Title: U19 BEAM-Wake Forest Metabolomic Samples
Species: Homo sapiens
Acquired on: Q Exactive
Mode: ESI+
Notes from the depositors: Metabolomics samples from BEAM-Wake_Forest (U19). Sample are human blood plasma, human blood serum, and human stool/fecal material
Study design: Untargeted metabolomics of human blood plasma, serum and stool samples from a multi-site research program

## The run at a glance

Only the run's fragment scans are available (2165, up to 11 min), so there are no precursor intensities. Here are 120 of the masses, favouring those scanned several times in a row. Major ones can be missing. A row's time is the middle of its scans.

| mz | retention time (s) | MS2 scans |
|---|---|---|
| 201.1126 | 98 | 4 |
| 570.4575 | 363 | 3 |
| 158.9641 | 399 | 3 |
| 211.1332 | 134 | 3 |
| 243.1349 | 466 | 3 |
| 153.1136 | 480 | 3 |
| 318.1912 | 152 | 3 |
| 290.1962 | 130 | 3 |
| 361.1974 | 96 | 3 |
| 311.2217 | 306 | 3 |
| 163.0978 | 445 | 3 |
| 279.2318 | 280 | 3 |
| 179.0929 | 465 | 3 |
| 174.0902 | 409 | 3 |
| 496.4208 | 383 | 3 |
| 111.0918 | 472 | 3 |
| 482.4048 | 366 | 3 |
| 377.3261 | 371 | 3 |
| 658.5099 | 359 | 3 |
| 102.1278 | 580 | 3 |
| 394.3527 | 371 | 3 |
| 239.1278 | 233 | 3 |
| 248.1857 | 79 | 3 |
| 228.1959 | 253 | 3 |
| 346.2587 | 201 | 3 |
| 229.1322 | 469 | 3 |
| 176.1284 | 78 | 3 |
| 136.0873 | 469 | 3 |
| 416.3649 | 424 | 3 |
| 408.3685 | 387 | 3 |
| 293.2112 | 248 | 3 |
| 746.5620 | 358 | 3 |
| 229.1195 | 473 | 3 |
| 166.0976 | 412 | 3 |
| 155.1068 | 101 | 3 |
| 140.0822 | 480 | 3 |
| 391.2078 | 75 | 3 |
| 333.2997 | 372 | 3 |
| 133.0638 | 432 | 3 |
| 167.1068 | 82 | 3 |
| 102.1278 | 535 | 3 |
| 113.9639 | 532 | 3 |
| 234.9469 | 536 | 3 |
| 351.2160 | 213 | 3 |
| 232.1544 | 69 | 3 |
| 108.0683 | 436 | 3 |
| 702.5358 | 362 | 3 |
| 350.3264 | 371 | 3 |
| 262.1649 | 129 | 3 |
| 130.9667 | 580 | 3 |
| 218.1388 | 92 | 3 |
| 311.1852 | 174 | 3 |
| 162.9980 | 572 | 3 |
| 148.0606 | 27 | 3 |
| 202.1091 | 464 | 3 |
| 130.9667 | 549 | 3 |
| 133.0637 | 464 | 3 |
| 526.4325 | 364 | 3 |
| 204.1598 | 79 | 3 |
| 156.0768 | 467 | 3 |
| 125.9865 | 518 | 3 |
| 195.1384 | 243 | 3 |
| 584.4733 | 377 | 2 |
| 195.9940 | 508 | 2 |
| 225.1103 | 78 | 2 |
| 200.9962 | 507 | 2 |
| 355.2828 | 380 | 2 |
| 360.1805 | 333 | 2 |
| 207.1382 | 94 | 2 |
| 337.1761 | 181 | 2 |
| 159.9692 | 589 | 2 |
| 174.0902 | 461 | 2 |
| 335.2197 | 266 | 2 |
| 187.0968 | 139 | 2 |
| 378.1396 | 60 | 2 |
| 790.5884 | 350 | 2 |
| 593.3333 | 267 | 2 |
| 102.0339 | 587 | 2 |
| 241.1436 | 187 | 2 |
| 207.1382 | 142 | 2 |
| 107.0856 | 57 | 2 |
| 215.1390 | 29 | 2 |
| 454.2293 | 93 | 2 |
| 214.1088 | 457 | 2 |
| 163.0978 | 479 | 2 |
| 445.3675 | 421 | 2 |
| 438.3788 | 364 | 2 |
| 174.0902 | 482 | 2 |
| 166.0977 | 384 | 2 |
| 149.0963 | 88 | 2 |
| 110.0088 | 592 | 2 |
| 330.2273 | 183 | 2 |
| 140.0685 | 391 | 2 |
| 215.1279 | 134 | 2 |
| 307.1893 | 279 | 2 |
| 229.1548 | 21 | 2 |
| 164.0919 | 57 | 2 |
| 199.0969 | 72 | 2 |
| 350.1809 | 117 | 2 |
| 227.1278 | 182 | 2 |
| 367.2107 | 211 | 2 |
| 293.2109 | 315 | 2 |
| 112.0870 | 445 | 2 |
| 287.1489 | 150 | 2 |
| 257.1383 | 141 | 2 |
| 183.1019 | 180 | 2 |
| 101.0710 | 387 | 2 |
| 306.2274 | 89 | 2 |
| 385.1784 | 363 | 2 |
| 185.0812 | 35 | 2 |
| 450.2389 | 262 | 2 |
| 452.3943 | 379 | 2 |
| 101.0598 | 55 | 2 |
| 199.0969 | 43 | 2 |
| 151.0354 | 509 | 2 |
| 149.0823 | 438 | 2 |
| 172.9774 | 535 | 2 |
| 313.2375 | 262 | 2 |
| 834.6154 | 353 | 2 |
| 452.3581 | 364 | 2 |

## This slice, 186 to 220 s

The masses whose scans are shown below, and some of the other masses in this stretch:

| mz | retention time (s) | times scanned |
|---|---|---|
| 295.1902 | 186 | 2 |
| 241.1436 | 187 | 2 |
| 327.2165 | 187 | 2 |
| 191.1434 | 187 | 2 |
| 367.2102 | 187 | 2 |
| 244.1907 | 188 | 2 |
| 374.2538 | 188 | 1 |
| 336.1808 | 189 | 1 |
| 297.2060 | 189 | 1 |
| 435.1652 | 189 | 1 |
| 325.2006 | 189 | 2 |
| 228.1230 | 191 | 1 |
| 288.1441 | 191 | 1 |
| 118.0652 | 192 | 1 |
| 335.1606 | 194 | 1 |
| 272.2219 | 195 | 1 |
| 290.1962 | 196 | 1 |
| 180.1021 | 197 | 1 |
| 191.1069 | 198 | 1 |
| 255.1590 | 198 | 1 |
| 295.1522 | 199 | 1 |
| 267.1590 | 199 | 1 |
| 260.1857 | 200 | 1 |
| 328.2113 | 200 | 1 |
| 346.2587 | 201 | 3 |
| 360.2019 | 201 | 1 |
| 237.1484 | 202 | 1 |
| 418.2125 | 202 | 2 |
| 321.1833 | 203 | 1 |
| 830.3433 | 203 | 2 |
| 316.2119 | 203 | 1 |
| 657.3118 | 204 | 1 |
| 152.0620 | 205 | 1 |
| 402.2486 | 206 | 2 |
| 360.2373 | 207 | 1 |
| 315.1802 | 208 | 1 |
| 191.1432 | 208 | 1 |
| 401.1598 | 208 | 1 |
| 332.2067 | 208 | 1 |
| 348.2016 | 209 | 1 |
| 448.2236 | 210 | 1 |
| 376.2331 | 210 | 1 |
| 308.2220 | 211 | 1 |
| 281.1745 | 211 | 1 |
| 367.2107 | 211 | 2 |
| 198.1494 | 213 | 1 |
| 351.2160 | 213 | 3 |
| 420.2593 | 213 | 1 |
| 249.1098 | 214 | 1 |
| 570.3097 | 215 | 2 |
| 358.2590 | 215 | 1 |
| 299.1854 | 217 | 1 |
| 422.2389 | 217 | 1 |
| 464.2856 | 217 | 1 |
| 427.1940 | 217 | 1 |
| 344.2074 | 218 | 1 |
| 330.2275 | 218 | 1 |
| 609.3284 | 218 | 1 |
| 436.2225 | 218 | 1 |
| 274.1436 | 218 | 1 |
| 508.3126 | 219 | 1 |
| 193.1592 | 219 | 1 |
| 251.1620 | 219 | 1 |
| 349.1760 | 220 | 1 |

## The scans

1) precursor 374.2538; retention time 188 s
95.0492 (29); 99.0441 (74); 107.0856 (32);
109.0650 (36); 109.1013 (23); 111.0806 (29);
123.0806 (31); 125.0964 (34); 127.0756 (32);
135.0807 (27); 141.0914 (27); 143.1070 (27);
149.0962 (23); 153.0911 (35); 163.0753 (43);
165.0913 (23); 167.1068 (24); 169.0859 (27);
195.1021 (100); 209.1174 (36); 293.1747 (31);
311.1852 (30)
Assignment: C19H36NO6+; most likely C19H32O6 as [M+NH4]+. No structure assigned. (p = 0.92).
Annotated peaks: 311.1852 = C17H27O5+; 293.1747 = C17H25O4+; 195.1021 = C11H15O3+; 169.0859 = C9H13O3+; 167.1068 = C10H15O2+; 165.0913 = C10H13O2+; 163.0753 = C10H11O2+; 153.0911 = C9H13O2+; 149.0962 = C10H13O+; 143.1070 = C8H15O2+; 141.0914 = C8H13O2+; 135.0807 = C9H11O+; 127.0756 = C7H11O2+; 125.0964 = C8H13O+; 123.0806 = C8H11O+; 111.0806 = C7H11O+; 109.1013 = C8H13+; 109.0650 = C7H9O+; 107.0856 = C8H11+; 99.0441 = C5H7O2+; 95.0492 = C6H7O+

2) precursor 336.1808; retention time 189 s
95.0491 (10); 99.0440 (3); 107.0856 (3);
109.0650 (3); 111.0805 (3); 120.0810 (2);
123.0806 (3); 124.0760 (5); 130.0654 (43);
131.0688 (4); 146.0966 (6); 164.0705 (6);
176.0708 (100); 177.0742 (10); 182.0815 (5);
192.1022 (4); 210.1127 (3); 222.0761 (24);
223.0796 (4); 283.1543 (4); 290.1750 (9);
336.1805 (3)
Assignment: C18H26NO5+; most likely C18H25NO5 as [M+H]+. No structure assigned. (p = 0.96). Class: Carboxylic acids and derivatives.
Annotated peaks: 336.1805 = C18H26NO5+ precursor; 290.1750 = C17H24NO3+ (loss of CH2O2); 222.0761 = C11H12NO4+; 192.1022 = C11H14NO2+; 182.0815 = C9H12NO3+; 176.0708 = C10H10NO2+; 164.0705 = C9H10NO2+; 146.0966 = C10H12N+; 130.0654 = C9H8N+; 124.0760 = C7H10NO+; 95.0491 = C6H7O+
Possible structures for C18H25NO5 [M+H]+ (probability): CCCCCC(=O)CC(NC(Cc1ccccc1)C(=O)O)C(=O)O (in silico) (0.17); not listed (0.83)

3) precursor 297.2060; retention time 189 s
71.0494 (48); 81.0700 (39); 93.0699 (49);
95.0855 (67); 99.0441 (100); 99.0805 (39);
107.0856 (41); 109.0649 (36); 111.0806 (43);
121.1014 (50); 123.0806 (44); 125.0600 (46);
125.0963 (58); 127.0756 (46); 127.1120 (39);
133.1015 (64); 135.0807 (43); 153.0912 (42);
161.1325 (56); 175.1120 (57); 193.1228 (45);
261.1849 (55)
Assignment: The ion is C17H29O4+. (p = 0.99).
Annotated peaks: 261.1849 = C17H25O2+ (loss of 2 H2O); 193.1228 = C12H17O2+; 161.1325 = C12H17+; 153.0912 = C9H13O2+; 135.0807 = C9H11O+; 133.1015 = C10H13+; 127.1120 = C8H15O+; 127.0756 = C7H11O2+; 125.0963 = C8H13O+; 125.0600 = C7H9O2+; 123.0806 = C8H11O+; 121.1014 = C9H13+; 111.0806 = C7H11O+; 109.0649 = C7H9O+; 107.0856 = C8H11+; 99.0805 = C6H11O+; 99.0441 = C5H7O2+; 95.0855 = C7H11+; 93.0699 = C7H9+; 81.0700 = C6H9+; 71.0494 = C4H7O+

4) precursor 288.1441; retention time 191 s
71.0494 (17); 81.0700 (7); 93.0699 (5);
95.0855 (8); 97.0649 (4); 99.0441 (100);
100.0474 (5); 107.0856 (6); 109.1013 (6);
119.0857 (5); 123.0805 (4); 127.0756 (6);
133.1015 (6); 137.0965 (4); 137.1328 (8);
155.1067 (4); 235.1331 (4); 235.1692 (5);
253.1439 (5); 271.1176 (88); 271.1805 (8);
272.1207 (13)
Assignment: C13H22NO6+; most likely C13H18O6 as [M+NH4]+. No structure assigned. (p = 0.79).
Annotated peaks: 271.1176 = C13H19O6+ (loss of NH3); 155.1067 = C9H15O2+; 137.1328 = C10H17+; 137.0965 = C9H13O+; 133.1015 = C10H13+; 127.0756 = C7H11O2+; 123.0805 = C8H11O+; 119.0857 = C9H11+; 109.1013 = C8H13+; 107.0856 = C8H11+; 99.0441 = C5H7O2+; 97.0649 = C6H9O+; 95.0855 = C7H11+; 93.0699 = C7H9+; 81.0700 = C6H9+; 71.0494 = C4H7O+

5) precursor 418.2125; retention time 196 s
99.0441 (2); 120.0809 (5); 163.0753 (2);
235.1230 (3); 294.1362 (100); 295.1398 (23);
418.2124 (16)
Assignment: Formula candidates: C25H28N3O3+, score 0.82. The first would be C25H27N3O3 as [M+H]+. Fragments with one fitting formula: 120.0809 C8H10N+.

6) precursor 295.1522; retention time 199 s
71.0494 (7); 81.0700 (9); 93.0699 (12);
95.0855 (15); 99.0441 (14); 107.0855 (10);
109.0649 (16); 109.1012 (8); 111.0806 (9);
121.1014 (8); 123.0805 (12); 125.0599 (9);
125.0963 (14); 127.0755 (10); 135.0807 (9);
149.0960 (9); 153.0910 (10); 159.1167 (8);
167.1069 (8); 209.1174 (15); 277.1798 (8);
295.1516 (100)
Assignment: Best ion formula, uncertain: C14H24NaO5+. This ion alone may not settle the call. (p = 0.78).
Annotated peaks: 295.1516 = C14H24NaO5+ precursor; 209.1174 = C12H17O3+; 167.1069 = C10H15O2+; 159.1167 = C12H15+; 153.0910 = C9H13O2+; 149.0960 = C10H13O+; 135.0807 = C9H11O+; 127.0755 = C7H11O2+; 125.0963 = C8H13O+; 125.0599 = C7H9O2+; 123.0805 = C8H11O+; 121.1014 = C9H13+; 111.0806 = C7H11O+; 109.1012 = C8H13+; 109.0649 = C7H9O+; 107.0855 = C8H11+; 99.0441 = C5H7O2+; 95.0855 = C7H11+; 93.0699 = C7H9+; 81.0700 = C6H9+; 71.0494 = C4H7O+

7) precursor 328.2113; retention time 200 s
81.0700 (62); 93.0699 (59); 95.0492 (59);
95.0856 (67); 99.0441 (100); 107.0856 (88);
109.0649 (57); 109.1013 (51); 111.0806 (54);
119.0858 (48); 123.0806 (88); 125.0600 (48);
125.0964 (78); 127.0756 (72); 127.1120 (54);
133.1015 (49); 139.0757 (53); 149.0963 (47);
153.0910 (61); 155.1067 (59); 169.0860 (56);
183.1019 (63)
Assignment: The ion is C17H30NO5+. This ion alone may not settle the call. (p = 0.96).
Annotated peaks: 183.1019 = C10H15O3+; 169.0860 = C9H13O3+; 155.1067 = C9H15O2+; 153.0910 = C9H13O2+; 149.0963 = C10H13O+; 139.0757 = C8H11O2+; 133.1015 = C10H13+; 127.1120 = C8H15O+; 127.0756 = C7H11O2+; 125.0964 = C8H13O+; 125.0600 = C7H9O2+; 123.0806 = C8H11O+; 119.0858 = C9H11+; 111.0806 = C7H11O+; 109.1013 = C8H13+; 109.0649 = C7H9O+; 107.0856 = C8H11+; 99.0441 = C5H7O2+; 95.0856 = C7H11+; 95.0492 = C6H7O+; 93.0699 = C7H9+; 81.0700 = C6H9+

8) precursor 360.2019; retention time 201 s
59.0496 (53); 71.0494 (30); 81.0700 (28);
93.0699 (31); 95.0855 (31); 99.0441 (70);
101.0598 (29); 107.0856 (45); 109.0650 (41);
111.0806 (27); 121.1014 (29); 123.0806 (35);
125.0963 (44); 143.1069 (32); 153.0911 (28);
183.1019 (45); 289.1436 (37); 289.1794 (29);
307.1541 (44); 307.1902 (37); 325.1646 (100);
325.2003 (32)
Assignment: Best ion formula, uncertain: C17H30NO7+. The call may need more than this one scan. (p = 0.57).
Annotated peaks: 325.1646 = C17H25O6+ (loss of H2O + NH3); 307.1541 = C17H23O5+ (loss of 2 H2O + NH3); 289.1436 = C17H21O4+; 183.1019 = C10H15O3+; 153.0911 = C9H13O2+; 143.1069 = C8H15O2+; 125.0963 = C8H13O+; 123.0806 = C8H11O+; 121.1014 = C9H13+; 111.0806 = C7H11O+; 109.0650 = C7H9O+; 107.0856 = C8H11+; 101.0598 = C5H9O2+; 99.0441 = C5H7O2+; 95.0855 = C7H11+; 93.0699 = C7H9+; 81.0700 = C6H9+; 71.0494 = C4H7O+; 59.0496 = C3H7O+

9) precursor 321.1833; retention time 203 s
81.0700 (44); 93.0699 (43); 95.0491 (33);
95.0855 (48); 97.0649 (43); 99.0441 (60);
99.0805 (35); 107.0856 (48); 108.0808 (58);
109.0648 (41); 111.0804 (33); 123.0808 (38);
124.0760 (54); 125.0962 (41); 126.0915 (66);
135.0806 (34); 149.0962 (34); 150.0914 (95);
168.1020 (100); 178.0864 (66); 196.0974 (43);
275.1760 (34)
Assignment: Formula candidates: C14H29N2O4S+, score 0.70. The first would be C14H28N2O4S as [M+H]+. Assuming C14H29N2O4S+: assigned ions: 168.1020 C9H14NO2+, 150.0914 C9H12NO+, 149.0962 C10H13O+, 135.0806 C9H11O+, 126.0915 C7H12NO+, 125.0962 C8H13O+, 124.0760 C7H10NO+, 123.0808 C8H11O+, 111.0804 C7H11O+, 109.0648 C7H9O+, 108.0808 C7H10N+, 107.0856 C8H11+, 99.0805 C6H11O+, 99.0441 C5H7O2+, 97.0649 C6H9O+, 95.0855 C7H11+, 95.0491 C6H7O+, 93.0699 C7H9+, 81.0700 C6H9+.

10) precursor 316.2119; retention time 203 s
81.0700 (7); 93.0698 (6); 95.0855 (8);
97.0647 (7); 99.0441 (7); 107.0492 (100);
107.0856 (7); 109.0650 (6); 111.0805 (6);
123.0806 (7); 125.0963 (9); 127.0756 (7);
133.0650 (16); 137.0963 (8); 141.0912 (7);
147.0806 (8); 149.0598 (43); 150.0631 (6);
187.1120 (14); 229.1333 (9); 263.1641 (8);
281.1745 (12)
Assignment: Best ion formula, uncertain: C16H30NO5+. (p = 0.86).
Annotated peaks: 281.1745 = C16H25O4+ (loss of H2O + NH3); 263.1641 = C16H23O3+ (loss of 2 H2O + NH3); 187.1120 = C13H15O+; 149.0598 = C9H9O2+; 147.0806 = C10H11O+; 141.0912 = C8H13O2+; 137.0963 = C9H13O+; 133.0650 = C9H9O+; 127.0756 = C7H11O2+; 125.0963 = C8H13O+; 123.0806 = C8H11O+; 111.0805 = C7H11O+; 109.0650 = C7H9O+; 107.0856 = C8H11+; 107.0492 = C7H7O+; 99.0441 = C5H7O2+; 97.0647 = C6H9O+; 95.0855 = C7H11+; 93.0698 = C7H9+; 81.0700 = C6H9+

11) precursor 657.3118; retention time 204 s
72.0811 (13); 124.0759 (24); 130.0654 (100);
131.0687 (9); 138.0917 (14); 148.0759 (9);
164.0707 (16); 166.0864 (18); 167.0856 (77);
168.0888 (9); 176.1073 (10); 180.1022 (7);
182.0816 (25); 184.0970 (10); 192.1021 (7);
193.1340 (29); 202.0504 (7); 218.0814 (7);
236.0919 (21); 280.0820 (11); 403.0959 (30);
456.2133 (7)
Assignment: Fragments with one fitting formula: 166.0864 C9H12NO2+, 138.0917 C8H12NO+, 130.0654 C9H8N+, 124.0759 C7H10NO+, 72.0811 C4H10N+.

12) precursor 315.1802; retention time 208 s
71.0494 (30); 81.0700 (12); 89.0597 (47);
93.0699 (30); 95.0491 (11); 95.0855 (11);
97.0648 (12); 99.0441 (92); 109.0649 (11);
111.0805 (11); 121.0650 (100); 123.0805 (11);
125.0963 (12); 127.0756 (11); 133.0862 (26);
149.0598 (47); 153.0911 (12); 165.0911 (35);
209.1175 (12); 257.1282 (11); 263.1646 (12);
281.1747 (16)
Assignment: The ion is C16H27O6+. (p = 0.90).
Annotated peaks: 209.1175 = C12H17O3+; 165.0911 = C10H13O2+; 153.0911 = C9H13O2+; 149.0598 = C9H9O2+; 133.0862 = C6H13O3+; 127.0756 = C7H11O2+; 125.0963 = C8H13O+; 123.0805 = C8H11O+; 121.0650 = C8H9O+; 111.0805 = C7H11O+; 109.0649 = C7H9O+; 99.0441 = C5H7O2+; 97.0648 = C6H9O+; 95.0855 = C7H11+; 95.0491 = C6H7O+; 93.0699 = C7H9+; 89.0597 = C4H9O2+; 81.0700 = C6H9+; 71.0494 = C4H7O+

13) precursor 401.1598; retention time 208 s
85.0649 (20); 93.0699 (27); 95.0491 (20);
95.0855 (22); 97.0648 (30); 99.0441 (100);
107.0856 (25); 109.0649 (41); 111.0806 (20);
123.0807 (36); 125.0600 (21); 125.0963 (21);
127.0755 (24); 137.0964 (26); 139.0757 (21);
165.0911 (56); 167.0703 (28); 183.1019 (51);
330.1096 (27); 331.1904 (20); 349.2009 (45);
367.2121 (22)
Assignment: Best ion formula, uncertain: C22H25O7+. (p = 0.57).
Annotated peaks: 330.1096 = C18H18O6+•; 183.1019 = C10H15O3+; 167.0703 = C9H11O3+; 165.0911 = C10H13O2+; 139.0757 = C8H11O2+; 137.0964 = C9H13O+; 127.0755 = C7H11O2+; 125.0963 = C8H13O+; 125.0600 = C7H9O2+; 123.0807 = C8H11O+; 111.0806 = C7H11O+; 109.0649 = C7H9O+; 107.0856 = C8H11+; 99.0441 = C5H7O2+; 97.0648 = C6H9O+; 95.0855 = C7H11+; 95.0491 = C6H7O+; 93.0699 = C7H9+; 85.0649 = C5H9O+

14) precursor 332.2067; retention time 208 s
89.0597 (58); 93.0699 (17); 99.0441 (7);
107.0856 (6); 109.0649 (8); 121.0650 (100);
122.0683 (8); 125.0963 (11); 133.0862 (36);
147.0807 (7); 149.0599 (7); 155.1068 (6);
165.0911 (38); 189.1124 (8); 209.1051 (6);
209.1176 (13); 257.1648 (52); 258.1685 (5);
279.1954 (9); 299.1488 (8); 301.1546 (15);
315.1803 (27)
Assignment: Likely 2-[2-[2-[2-(2-phenoxyethoxy)ethoxy]ethoxy]ethoxy]ethanol, OCCOCCOCCOCCOCCOc1ccccc1 (C16H26O6, [M+NH4]+). (p = 0.71). Class: Phenol ethers.
Annotated peaks: 315.1803 = C16H27O6+ (loss of NH3); 189.1124 = C9H17O4+; 165.0911 = C10H13O2+ (piece *CCOCCOc1ccccc1); 155.1068 = C9H15O2+; 149.0599 = C9H9O2+; 147.0807 = C10H11O+; 133.0862 = C6H13O3+ (piece *CCOCCOCCO); 125.0963 = C8H13O+; 121.0650 = C8H9O+ (piece *CCOc1ccccc1); 109.0649 = C7H9O+ (piece *COc1ccccc1); 107.0856 = C8H11+; 99.0441 = C5H7O2+; 93.0699 = C7H9+; 89.0597 = C4H9O2+ (piece *CCOCCO)
Possible structures for C16H26O6 [M+NH4]+ (probability): 2-[2-[2-[2-(2-phenoxyethoxy)ethoxy]ethoxy]ethoxy]ethanol, OCCOCCOCCOCCOCCOc1ccccc1 (0.71); not listed (0.29)

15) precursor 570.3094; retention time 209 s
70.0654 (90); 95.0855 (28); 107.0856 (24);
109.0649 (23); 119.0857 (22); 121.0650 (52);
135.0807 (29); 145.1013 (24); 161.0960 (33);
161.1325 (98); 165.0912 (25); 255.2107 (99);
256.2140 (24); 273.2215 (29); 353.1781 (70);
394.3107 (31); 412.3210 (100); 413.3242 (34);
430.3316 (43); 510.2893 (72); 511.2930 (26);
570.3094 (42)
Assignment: C29H48NO8S+; most likely C29H47NO8S as [M+H]+. No structure assigned. (p = 0.93). Class: Steroids and steroid derivatives.
Annotated peaks: 570.3094 = C29H48NO8S+ precursor; 510.2893 = C27H44NO6S+ (loss of C2H4O2); 430.3316 = C27H44NO3+; 412.3210 = C27H42NO2+; 394.3107 = C27H40NO+; 353.1781 = C19H29O4S+; 273.2215 = C19H29O+; 255.2107 = C19H27+; 165.0912 = C10H13O2+; 161.1325 = C12H17+; 161.0960 = C11H13O+; 145.1013 = C11H13+; 135.0807 = C9H11O+; 121.0650 = C8H9O+; 119.0857 = C9H11+; 109.0649 = C7H9O+; 107.0856 = C8H11+; 95.0855 = C7H11+; 70.0654 = C4H8N+

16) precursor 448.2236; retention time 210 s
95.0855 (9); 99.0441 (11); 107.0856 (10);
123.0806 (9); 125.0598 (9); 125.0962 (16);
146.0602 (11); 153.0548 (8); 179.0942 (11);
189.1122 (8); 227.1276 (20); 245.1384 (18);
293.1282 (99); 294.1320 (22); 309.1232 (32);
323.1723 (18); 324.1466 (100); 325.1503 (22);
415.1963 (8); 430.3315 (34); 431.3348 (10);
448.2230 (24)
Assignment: Fragments with one fitting formula: 153.0548 C8H9O3+, 125.0962 C8H13O+, 125.0598 C7H9O2+, 123.0806 C8H11O+, 107.0856 C8H11+, 99.0441 C5H7O2+, 95.0855 C7H11+.

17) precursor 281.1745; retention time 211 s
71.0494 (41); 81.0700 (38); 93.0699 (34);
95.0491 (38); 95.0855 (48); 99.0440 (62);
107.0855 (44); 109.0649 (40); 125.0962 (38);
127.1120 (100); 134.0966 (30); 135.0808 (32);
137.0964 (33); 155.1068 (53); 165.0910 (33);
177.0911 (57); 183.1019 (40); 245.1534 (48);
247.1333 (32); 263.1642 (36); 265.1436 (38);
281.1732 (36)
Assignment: The ion is C16H25O4+. (p = 1.00).
Annotated peaks: 281.1732 = C16H25O4+ precursor; 265.1436 = C15H21O4+ (loss of CH4); 263.1642 = C16H23O3+ (loss of H2O); 247.1333 = C15H19O3+; 245.1534 = C16H21O2+ (loss of 2 H2O); 183.1019 = C10H15O3+ (loss of C6H10O); 177.0911 = C11H13O2+; 165.0910 = C10H13O2+; 155.1068 = C9H15O2+; 137.0964 = C9H13O+; 135.0808 = C9H11O+; 127.1120 = C8H15O+; 125.0962 = C8H13O+; 109.0649 = C7H9O+; 107.0855 = C8H11+; 99.0440 = C5H7O2+; 95.0855 = C7H11+; 95.0491 = C6H7O+; 93.0699 = C7H9+; 81.0700 = C6H9+; 71.0494 = C4H7O+

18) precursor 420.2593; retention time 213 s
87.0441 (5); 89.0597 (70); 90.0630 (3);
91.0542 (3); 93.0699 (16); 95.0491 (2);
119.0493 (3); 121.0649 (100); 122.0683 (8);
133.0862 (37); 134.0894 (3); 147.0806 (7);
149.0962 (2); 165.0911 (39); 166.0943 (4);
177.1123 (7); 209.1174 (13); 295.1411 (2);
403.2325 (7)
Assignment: Likely OCCOCCOCCOCCOCCOCCOCCOc1ccccc1 (C20H34O8, [M+NH4]+). (p = 0.78). Class: Phenol ethers.
Annotated peaks: 403.2325 = C20H35O8+ (loss of NH3); 209.1174 = C12H17O3+ (piece *CCOCCOCCOc1ccccc1); 177.1123 = C8H17O4+ (piece *CCOCCOCCOCCO); 165.0911 = C10H13O2+ (piece *CCOCCOc1ccccc1); 147.0806 = C10H11O+; 133.0862 = C6H13O3+ (piece *CCOCCOCCO); 121.0649 = C8H9O+ (piece *CCOc1ccccc1); 93.0699 = C7H9+; 89.0597 = C4H9O2+ (piece *CCOCCO); 87.0441 = C4H7O2+
Possible structures for C20H34O8 [M+NH4]+ (probability): OCCOCCOCCOCCOCCOCCOCCOc1ccccc1 (0.78); not listed (0.22)

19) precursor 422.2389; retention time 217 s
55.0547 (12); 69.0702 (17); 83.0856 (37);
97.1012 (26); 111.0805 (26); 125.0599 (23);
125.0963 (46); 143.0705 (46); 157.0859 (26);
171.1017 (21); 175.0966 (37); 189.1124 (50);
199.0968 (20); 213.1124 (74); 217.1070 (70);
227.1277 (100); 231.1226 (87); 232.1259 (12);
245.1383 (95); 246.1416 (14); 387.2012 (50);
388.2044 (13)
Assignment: Best ion formula, uncertain: C19H36NO9+.
Annotated peaks: 387.2012 = C19H31O8+ (loss of H2O + NH3); 245.1383 = C12H21O5+; 231.1226 = C11H19O5+; 227.1277 = C12H19O4+; 217.1070 = C10H17O5+; 213.1124 = C11H17O4+; 199.0968 = C10H15O4+; 189.1124 = C9H17O4+; 175.0966 = C8H15O4+; 171.1017 = C9H15O3+; 157.0859 = C8H13O3+; 143.0705 = C7H11O3+; 125.0963 = C8H13O+; 125.0599 = C7H9O2+; 111.0805 = C7H11O+; 97.1012 = C7H13+; 83.0856 = C6H11+; 69.0702 = C5H9+; 55.0547 = C4H7+

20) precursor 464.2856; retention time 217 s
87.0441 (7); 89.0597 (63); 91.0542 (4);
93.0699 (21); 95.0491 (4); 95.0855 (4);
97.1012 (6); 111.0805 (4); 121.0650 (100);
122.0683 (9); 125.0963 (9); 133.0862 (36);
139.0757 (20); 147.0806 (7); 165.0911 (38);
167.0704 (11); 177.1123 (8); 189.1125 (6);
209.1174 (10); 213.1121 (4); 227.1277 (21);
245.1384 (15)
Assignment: [M+NH4]+ of C22H38O9; best candidate, uncertain: OCCOCCOCCOCCOCCOCCOCCOCCOc1ccccc1. (p = 0.64). Class: Phenol ethers.
Annotated peaks: 245.1384 = C12H21O5+; 227.1277 = C12H19O4+; 209.1174 = C12H17O3+; 189.1125 = C9H17O4+; 177.1123 = C8H17O4+; 167.0704 = C9H11O3+; 165.0911 = C10H13O2+; 147.0806 = C10H11O+; 139.0757 = C8H11O2+; 133.0862 = C6H13O3+; 125.0963 = C8H13O+; 121.0650 = C8H9O+; 111.0805 = C7H11O+; 97.1012 = C7H13+; 93.0699 = C7H9+; 91.0542 = C7H7+; 89.0597 = C4H9O2+; 87.0441 = C4H7O2+
Possible structures for C22H38O9 [M+NH4]+ (probability): OCCOCCOCCOCCOCCOCCOCCOCCOc1ccccc1 (0.64); not listed (0.36)

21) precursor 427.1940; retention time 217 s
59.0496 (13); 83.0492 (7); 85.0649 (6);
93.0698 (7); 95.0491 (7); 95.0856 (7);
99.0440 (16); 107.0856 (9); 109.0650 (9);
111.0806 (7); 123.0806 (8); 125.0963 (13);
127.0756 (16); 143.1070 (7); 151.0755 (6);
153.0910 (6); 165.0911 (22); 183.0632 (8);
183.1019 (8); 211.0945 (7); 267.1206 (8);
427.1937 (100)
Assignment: C19H32NaO9+; most likely C19H32O9 as [M+Na]+. No structure assigned. A better scan would help confirm this. (p = 0.77).
Annotated peaks: 427.1937 = C19H32NaO9+ precursor; 267.1206 = C12H20NaO5+; 211.0945 = C9H16NaO4+; 183.1019 = C10H15O3+; 183.0632 = C7H12NaO4+; 165.0911 = C10H13O2+; 153.0910 = C9H13O2+; 151.0755 = C9H11O2+; 143.1070 = C8H15O2+; 127.0756 = C7H11O2+; 125.0963 = C8H13O+; 123.0806 = C8H11O+; 111.0806 = C7H11O+; 109.0650 = C7H9O+; 107.0856 = C8H11+; 99.0440 = C5H7O2+; 95.0856 = C7H11+; 95.0491 = C6H7O+; 93.0698 = C7H9+; 85.0649 = C5H9O+; 83.0492 = C5H7O+; 59.0496 = C3H7O+

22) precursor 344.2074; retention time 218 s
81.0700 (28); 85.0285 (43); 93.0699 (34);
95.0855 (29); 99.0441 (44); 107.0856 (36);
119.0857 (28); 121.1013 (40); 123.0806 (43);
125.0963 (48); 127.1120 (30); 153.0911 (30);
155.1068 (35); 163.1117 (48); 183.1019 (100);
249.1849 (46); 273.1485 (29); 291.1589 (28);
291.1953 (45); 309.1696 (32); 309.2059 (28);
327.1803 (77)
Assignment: C17H30NO6+; most likely C17H26O6 as [M+NH4]+. No structure assigned. (p = 0.76).
Annotated peaks: 327.1803 = C17H27O6+ (loss of NH3); 309.1696 = C17H25O5+ (loss of H2O + NH3); 291.1589 = C17H23O4+ (loss of 2 H2O + NH3); 273.1485 = C17H21O3+; 249.1849 = C16H25O2+ (loss of CH5NO4); 183.1019 = C10H15O3+; 163.1117 = C11H15O+; 155.1068 = C9H15O2+; 153.0911 = C9H13O2+; 127.1120 = C8H15O+; 125.0963 = C8H13O+; 123.0806 = C8H11O+; 121.1013 = C9H13+; 119.0857 = C9H11+; 107.0856 = C8H11+; 99.0441 = C5H7O2+; 95.0855 = C7H11+; 93.0699 = C7H9+; 85.0285 = C4H5O2+; 81.0700 = C6H9+

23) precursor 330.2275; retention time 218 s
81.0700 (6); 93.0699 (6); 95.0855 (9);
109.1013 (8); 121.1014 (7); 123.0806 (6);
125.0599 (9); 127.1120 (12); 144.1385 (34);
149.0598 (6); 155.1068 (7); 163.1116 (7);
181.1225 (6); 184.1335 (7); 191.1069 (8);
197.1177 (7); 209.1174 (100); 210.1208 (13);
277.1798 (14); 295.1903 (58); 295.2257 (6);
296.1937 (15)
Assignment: The ion is C17H32NO5+. Much of the strong signal is not assigned to this ion.

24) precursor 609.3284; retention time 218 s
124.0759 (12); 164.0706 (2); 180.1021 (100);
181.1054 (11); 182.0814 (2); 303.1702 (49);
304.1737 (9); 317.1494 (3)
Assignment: Best ion formula, uncertain: C33H45N4O7+. (p = 0.87). Class: Tetrapyrroles and derivatives.
Annotated peaks: 303.1702 = C17H23N2O3+; 180.1021 = C10H14NO2+; 124.0759 = C7H10NO+

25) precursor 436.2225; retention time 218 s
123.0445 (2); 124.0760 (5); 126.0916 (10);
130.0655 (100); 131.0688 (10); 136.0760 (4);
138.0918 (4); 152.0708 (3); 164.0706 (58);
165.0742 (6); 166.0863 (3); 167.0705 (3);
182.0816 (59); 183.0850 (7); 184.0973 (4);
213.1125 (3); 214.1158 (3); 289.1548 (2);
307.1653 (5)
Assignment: Best ion formula, uncertain: C25H30N3O4+. (p = 0.66).
Annotated peaks: 307.1653 = C16H23N2O4+; 182.0816 = C9H12NO3+; 164.0706 = C9H10NO2+; 138.0918 = C8H12NO+; 130.0655 = C9H8N+; 126.0916 = C7H12NO+; 124.0760 = C7H10NO+

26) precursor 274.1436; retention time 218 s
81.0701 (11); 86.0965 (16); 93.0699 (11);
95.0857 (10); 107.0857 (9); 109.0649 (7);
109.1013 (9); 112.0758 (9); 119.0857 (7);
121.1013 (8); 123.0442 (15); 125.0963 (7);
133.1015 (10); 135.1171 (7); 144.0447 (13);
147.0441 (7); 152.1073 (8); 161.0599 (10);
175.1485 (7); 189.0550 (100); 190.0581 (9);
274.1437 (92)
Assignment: C16H20NO3+; most likely C16H19NO3 as [M+H]+. No structure assigned. A better scan would help confirm this. (p = 0.80).
Annotated peaks: 274.1437 = C16H20NO3+ precursor; 189.0550 = C11H9O3+ (loss of C5H11N); 175.1485 = C13H19+ (loss of C3HNO3); 161.0599 = C10H9O2+; 152.1073 = C9H14NO+; 147.0441 = C9H7O2+; 144.0447 = C9H6NO+; 135.1171 = C10H15+; 133.1015 = C10H13+; 125.0963 = C8H13O+; 123.0442 = C7H7O2+; 121.1013 = C9H13+; 119.0857 = C9H11+; 112.0758 = C6H10NO+; 109.1013 = C8H13+; 109.0649 = C7H9O+; 107.0857 = C8H11+; 95.0857 = C7H11+; 93.0699 = C7H9+; 86.0965 = C5H12N+; 81.0701 = C6H9+
Possible structures for C16H19NO3 [M+H]+ (probability): O=C(C=CC=Cc1ccc(O)c(O)c1)N1CCCCC1 (0.47); not listed (0.53)

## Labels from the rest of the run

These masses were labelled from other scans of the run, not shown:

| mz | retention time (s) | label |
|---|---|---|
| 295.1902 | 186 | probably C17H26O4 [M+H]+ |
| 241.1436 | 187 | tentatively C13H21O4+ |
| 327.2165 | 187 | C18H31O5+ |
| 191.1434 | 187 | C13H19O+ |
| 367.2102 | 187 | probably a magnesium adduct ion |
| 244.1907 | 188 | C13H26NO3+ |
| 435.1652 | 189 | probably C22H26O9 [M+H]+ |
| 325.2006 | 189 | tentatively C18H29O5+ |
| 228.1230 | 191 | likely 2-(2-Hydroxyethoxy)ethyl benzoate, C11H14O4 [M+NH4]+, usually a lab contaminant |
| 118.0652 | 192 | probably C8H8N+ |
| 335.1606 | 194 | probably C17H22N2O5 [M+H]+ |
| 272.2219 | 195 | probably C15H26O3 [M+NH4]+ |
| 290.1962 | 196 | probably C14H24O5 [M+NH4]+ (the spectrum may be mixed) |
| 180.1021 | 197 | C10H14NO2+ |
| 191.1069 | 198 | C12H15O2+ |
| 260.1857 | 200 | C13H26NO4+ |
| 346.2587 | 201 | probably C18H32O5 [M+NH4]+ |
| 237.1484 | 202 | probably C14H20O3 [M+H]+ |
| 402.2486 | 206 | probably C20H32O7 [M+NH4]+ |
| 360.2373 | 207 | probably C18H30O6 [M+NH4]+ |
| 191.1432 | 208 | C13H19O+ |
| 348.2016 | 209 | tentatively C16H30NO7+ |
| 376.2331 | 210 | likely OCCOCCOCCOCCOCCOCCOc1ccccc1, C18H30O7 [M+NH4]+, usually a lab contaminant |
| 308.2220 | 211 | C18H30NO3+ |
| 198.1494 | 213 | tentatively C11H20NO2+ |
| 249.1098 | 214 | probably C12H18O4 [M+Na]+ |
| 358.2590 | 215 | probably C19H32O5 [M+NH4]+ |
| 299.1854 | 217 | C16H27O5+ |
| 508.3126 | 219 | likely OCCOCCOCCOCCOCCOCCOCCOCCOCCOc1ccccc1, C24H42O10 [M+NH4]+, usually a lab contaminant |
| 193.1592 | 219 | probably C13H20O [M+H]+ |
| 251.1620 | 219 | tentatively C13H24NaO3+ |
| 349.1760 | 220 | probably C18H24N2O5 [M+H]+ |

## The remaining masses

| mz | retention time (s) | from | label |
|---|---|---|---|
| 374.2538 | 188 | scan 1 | probably C19H32O6 [M+NH4]+ |
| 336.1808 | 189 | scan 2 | probably C18H25NO5 [M+H]+ |
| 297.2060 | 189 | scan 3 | C17H29O4+ |
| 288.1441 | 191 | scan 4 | probably C13H18O6 [M+NH4]+ |
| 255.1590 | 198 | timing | probably [M+H-H2O]+ of the molecule that gives 290.1962 (C14H24O5) |
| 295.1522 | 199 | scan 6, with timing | probably [M+Na]+ of the molecule that gives 290.1962 (C14H24O5) |
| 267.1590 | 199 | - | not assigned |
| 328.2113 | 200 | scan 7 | probably C17H30NO5+ |
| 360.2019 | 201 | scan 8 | tentatively C17H30NO7+ |
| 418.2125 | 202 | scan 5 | not assigned |
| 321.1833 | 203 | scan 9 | not assigned |
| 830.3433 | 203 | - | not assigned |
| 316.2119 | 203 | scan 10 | tentatively C16H30NO5+ |
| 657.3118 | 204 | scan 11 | not assigned |
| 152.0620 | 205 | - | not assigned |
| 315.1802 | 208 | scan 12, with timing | probably [M+H]+ of the molecule that gives 332.2067 (C16H26O6), usually a lab contaminant |
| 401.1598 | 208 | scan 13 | tentatively C22H25O7+ |
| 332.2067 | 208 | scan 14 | likely 2-[2-[2-[2-(2-phenoxyethoxy)ethoxy]ethoxy]ethoxy]ethanol, C16H26O6 [M+NH4]+, usually a lab contaminant |
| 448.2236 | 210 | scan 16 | not assigned |
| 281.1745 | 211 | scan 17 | C16H25O4+ |
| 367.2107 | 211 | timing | probably [M+H-H2O]+ of the molecule that gives 402.2486 (C20H32O7) |
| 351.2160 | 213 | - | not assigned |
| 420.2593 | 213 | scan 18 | likely OCCOCCOCCOCCOCCOCCOCCOc1ccccc1, C20H34O8 [M+NH4]+, usually a lab contaminant |
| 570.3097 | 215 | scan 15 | probably C29H47NO8S [M+H]+ |
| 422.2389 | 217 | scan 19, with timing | probably [M+NH4]+ of the molecule that gives 427.1940 (C19H32O9) |
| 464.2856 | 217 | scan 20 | tentatively OCCOCCOCCOCCOCCOCCOCCOCCOc1ccccc1, C22H38O9 [M+NH4]+, usually a lab contaminant |
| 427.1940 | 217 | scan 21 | probably C19H32O9 [M+Na]+ |
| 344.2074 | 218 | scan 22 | probably C17H26O6 [M+NH4]+ |
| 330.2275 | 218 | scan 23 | probably C17H32NO5+ (the spectrum may be mixed) |
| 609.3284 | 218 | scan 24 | tentatively C33H45N4O7+ |
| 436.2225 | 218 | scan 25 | tentatively C25H30N3O4+ |
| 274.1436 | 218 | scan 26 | probably C16H19NO3 [M+H]+ |

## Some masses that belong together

- At 196 s, 3 masses probably come from one molecule, C14H24O5: 290.1962 [M+NH4]+, 295.1522 [M+Na]+ and 255.1590 [M+H-H2O]+.
- At 206 s, 2 masses probably come from one molecule, C20H32O7: 402.2486 [M+NH4]+ and 367.2107 [M+H-H2O]+.
- At 208 s, 2 masses probably come from one molecule, likely 2-[2-[2-[2-(2-phenoxyethoxy)ethoxy]ethoxy]ethoxy]ethanol (C16H26O6), usually a lab contaminant: 332.2067 [M+NH4]+ and 315.1802 [M+H]+.
- At 217 s, 2 masses probably come from one molecule, C19H32O9: 427.1940 [M+Na]+ and 422.2389 [M+NH4]+.